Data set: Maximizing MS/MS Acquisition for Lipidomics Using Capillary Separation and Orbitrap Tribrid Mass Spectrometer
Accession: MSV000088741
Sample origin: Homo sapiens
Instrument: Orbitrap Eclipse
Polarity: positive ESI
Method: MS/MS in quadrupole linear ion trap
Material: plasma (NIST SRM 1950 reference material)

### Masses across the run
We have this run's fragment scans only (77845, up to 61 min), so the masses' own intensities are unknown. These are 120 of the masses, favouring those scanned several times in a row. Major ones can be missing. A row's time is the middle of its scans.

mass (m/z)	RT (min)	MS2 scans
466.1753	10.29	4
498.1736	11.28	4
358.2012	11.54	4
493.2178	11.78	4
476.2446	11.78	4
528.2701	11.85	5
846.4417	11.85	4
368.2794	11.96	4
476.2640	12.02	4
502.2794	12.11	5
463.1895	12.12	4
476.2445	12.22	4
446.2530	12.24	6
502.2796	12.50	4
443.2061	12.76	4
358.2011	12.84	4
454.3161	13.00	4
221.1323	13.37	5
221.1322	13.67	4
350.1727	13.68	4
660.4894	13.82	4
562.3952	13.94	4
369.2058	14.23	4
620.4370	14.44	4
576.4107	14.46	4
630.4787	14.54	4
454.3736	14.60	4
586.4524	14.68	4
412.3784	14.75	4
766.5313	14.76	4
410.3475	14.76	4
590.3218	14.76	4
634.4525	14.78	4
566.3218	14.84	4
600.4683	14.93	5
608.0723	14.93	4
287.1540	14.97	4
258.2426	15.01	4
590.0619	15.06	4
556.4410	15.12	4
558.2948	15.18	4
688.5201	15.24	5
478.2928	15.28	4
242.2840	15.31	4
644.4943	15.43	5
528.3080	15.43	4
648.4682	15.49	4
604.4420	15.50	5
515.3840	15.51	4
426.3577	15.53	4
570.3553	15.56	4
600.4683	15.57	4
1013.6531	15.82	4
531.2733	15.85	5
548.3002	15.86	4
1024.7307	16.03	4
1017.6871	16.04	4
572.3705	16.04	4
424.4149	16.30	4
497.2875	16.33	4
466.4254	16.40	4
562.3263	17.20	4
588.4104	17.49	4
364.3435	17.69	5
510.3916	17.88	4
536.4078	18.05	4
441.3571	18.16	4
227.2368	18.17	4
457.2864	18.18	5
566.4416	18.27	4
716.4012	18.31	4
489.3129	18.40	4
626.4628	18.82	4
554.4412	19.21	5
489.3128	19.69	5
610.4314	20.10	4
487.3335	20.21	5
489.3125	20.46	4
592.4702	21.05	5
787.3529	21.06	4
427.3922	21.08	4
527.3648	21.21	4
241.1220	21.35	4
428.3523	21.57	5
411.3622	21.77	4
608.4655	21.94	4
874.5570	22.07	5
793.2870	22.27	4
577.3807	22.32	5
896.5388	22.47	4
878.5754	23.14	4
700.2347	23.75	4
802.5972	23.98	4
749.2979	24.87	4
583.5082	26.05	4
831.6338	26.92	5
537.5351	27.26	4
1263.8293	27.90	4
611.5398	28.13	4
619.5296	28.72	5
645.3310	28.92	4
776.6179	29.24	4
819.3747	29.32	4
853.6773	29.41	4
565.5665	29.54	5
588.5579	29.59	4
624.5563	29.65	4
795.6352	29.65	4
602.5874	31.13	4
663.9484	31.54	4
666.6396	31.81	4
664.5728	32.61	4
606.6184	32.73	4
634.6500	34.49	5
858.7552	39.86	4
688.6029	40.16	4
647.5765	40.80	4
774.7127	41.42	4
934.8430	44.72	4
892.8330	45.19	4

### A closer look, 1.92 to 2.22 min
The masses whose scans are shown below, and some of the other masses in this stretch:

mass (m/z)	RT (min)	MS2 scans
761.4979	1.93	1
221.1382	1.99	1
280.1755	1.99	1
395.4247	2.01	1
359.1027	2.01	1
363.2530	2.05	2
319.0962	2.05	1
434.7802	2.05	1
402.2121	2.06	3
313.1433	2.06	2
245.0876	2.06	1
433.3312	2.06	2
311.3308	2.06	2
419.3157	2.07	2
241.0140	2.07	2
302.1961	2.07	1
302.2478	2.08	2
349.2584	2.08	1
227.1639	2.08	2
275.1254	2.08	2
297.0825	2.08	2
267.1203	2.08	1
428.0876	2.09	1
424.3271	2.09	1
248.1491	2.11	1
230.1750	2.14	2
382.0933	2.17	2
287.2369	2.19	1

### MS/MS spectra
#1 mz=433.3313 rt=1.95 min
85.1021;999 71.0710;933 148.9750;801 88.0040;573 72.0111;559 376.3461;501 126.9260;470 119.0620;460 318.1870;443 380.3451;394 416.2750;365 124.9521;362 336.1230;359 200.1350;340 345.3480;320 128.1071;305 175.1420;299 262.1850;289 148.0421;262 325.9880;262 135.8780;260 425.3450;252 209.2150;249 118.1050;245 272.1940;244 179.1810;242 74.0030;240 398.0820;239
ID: Ion formula probably C27H45O4+. Some main peaks are unassigned, so the spectrum may be mixed.

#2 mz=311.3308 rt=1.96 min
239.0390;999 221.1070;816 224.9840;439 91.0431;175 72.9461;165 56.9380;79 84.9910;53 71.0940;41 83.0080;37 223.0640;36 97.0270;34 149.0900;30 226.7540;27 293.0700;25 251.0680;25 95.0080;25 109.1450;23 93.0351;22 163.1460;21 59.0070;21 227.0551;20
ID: Likely siloxane background ion. A better scan would help confirm this. Confidence 0.93.

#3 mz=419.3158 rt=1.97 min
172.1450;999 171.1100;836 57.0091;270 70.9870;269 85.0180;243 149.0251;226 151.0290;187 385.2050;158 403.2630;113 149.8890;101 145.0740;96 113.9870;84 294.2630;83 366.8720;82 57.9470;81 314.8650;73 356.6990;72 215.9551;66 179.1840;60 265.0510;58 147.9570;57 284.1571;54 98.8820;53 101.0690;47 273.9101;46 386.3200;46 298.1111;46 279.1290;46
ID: Ion formula probably C26H43O4+. Some main peaks are unassigned, so the spectrum may be mixed.

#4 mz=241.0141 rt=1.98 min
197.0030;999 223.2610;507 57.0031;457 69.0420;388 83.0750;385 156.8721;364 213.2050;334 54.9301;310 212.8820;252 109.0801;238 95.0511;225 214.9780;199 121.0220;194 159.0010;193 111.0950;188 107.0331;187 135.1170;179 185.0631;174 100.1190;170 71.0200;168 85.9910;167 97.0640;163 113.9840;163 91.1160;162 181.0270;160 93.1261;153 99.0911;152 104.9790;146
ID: Not annotated.

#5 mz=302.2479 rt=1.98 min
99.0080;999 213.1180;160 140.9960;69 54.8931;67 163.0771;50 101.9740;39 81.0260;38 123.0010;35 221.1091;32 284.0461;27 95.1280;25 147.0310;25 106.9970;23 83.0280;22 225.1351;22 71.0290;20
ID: Ion formula probably C20H32NO+. Some main peaks are unassigned, so the spectrum may be mixed.

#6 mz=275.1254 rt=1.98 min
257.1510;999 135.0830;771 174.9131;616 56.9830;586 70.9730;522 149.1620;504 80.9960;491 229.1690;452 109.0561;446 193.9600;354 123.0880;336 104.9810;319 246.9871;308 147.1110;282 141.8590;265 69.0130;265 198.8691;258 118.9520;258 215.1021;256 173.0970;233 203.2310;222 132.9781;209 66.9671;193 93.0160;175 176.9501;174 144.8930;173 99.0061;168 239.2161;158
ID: Ion formula probably C14H20NaO4+. Some main peaks are unassigned, so the spectrum may be mixed.

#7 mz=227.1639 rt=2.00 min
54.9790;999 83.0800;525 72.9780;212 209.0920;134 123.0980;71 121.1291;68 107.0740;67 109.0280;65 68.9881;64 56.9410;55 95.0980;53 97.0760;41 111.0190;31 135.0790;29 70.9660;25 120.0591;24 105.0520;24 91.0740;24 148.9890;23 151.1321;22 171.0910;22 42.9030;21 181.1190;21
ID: Ion formula C13H23O3+; adduct and structure open. A better scan would help confirm this. Some main peaks are unassigned, so the spectrum may be mixed.

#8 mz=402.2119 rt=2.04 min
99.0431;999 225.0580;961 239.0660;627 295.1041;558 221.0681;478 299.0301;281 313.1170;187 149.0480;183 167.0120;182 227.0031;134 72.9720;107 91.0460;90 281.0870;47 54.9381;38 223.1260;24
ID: Likely siloxane background ion. A better scan would help confirm this. Confidence 0.93.

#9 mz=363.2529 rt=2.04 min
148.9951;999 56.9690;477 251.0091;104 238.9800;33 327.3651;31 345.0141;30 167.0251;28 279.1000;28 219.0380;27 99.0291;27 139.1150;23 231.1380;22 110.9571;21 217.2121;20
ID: Ion formula probably C22H35O4+. Some main peaks are unassigned, so the spectrum may be mixed.

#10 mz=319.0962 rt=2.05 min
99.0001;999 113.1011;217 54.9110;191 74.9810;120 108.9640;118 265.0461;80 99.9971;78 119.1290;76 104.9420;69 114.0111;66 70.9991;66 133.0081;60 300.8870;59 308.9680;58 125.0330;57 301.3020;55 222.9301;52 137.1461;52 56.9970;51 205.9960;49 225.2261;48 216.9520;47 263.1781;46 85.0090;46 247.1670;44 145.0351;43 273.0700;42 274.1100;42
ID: No confident match or formula.

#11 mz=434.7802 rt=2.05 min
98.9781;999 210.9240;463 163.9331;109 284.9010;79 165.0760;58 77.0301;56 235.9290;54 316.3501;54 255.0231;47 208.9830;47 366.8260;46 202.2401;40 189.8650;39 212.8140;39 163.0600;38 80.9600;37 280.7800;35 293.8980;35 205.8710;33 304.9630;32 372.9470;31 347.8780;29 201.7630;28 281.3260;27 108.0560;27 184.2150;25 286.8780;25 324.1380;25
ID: Likely inorganic or metal-containing ion. Confidence 0.65.

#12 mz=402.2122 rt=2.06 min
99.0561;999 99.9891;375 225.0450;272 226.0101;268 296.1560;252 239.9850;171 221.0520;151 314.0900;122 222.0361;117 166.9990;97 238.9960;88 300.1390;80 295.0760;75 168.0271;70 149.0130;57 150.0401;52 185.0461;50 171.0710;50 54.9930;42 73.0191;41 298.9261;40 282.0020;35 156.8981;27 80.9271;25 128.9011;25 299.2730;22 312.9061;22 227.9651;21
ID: Likely siloxane background ion. A better scan would help confirm this. Confidence 0.93.

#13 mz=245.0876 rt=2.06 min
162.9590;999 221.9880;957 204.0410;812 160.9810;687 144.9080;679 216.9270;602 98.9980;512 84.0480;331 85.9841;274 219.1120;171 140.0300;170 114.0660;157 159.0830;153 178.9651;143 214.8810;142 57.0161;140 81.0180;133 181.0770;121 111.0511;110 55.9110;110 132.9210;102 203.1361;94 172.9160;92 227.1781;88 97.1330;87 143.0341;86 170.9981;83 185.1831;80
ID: No confident match or formula.

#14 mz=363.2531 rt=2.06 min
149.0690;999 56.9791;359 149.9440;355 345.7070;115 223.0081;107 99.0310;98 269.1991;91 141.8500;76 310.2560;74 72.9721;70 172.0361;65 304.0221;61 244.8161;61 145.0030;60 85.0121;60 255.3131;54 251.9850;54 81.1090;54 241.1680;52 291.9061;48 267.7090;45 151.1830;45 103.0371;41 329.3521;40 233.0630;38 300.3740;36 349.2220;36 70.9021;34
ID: Ion formula C22H35O4+; adduct and structure open. A better scan would help confirm this. Some main peaks are unassigned, so the spectrum may be mixed.

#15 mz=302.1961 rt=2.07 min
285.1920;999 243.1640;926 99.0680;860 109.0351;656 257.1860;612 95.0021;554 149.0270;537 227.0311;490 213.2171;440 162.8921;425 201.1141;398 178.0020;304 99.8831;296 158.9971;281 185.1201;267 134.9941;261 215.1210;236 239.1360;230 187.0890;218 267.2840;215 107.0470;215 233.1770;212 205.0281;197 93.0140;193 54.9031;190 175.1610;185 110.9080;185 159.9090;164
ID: Ion formula probably C15H28NO5+. Some main peaks are unassigned, so the spectrum may be mixed.

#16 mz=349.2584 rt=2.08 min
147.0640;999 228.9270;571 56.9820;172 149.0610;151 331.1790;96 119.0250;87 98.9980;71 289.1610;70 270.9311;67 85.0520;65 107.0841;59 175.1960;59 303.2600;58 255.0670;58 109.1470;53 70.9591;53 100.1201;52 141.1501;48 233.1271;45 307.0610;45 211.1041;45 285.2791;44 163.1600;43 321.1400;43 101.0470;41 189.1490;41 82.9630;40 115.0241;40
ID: Ion formula probably C18H37O6+. Confidence 0.66.
Peak assignments:
- 147.0640: C6H11O4+

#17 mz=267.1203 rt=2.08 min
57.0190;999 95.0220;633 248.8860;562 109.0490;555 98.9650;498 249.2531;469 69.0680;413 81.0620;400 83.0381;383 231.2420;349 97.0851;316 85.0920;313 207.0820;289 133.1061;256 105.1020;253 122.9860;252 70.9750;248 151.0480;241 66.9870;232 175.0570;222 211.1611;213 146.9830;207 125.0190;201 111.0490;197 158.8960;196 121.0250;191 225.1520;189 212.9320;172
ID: Not annotated.

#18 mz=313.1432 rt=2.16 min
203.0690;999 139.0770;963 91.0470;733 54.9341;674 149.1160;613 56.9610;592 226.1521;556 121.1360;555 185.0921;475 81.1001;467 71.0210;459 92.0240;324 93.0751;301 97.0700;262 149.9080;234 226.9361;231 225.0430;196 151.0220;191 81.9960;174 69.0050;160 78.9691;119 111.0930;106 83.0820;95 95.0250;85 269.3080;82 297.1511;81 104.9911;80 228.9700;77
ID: Ion formula probably C19H21O4+. Some main peaks are unassigned, so the spectrum may be mixed.

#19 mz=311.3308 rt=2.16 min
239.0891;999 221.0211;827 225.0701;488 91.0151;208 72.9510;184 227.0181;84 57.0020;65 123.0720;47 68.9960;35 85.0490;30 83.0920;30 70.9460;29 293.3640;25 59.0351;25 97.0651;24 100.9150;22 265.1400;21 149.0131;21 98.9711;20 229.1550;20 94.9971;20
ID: Likely siloxane background ion. A better scan would help confirm this. Confidence 0.93.

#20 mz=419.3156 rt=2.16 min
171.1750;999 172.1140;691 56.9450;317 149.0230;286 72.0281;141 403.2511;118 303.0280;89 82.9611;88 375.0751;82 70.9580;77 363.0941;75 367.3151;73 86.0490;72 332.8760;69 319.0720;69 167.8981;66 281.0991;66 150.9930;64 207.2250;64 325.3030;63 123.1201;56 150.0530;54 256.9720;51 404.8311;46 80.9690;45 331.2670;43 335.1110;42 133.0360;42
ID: Ion formula probably C26H43O4+.

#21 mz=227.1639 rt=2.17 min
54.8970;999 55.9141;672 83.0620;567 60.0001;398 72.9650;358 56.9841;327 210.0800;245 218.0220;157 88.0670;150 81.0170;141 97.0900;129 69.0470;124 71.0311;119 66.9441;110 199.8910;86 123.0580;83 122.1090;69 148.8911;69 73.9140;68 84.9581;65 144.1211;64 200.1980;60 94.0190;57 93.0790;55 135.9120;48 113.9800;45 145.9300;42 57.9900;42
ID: Ion formula C13H23O3+; adduct and structure open. A better scan would help confirm this. Some main peaks are unassigned, so the spectrum may be mixed.

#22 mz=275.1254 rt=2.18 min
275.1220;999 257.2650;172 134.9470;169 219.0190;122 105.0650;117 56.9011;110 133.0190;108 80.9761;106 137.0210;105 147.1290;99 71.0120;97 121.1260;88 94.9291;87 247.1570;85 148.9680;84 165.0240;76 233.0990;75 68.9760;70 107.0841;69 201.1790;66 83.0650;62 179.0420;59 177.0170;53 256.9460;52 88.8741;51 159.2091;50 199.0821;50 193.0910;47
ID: No annotation.

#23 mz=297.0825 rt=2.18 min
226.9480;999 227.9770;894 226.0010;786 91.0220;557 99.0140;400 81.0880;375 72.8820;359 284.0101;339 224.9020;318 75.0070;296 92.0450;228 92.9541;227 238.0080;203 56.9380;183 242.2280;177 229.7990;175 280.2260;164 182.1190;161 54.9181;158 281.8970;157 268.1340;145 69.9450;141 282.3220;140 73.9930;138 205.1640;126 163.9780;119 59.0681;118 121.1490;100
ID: Precursor loses C3H9N to 238.0080.

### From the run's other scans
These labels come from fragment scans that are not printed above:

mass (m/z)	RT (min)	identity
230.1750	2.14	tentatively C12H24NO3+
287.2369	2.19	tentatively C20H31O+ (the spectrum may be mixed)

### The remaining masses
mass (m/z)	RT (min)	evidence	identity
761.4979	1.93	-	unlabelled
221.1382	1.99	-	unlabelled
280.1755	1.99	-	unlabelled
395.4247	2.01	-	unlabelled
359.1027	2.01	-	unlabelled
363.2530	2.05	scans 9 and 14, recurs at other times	tentatively C22H35O4+ (the spectrum may be mixed) (perhaps background, or a peak's tail)
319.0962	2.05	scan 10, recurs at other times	unlabelled (perhaps background, or a peak's tail)
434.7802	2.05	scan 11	probably an inorganic or metal-containing ion
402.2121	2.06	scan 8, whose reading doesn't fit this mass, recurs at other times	unlabelled (perhaps background, or a peak's tail)
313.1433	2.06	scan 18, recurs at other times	tentatively C19H21O4+ (the spectrum may be mixed) (perhaps background, or a peak's tail)
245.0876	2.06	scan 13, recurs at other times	unlabelled (perhaps background, or a peak's tail)
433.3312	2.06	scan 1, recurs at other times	tentatively C27H45O4+ (the spectrum may be mixed) (perhaps background, or a peak's tail)
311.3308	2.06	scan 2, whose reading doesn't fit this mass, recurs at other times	unlabelled (perhaps background, or a peak's tail)
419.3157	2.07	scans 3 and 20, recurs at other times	tentatively C26H43O4+ (the spectrum may be mixed) (perhaps background, or a peak's tail)
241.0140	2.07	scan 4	unlabelled
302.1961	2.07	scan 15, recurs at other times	tentatively C15H28NO5+ (the spectrum may be mixed) (perhaps background, or a peak's tail)
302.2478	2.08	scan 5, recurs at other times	tentatively C20H32NO+ (the spectrum may be mixed) (perhaps background, or a peak's tail)
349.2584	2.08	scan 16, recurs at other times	tentatively C18H37O6+ (perhaps background, or a peak's tail)
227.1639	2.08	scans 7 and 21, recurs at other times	probably C13H23O3+ (the spectrum may be mixed) (perhaps background, or a peak's tail)
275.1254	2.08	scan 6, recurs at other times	tentatively C14H20NaO4+ (the spectrum may be mixed) (perhaps background, or a peak's tail)
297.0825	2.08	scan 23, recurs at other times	unlabelled (perhaps background, or a peak's tail)
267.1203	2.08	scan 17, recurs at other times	unlabelled (perhaps background, or a peak's tail)
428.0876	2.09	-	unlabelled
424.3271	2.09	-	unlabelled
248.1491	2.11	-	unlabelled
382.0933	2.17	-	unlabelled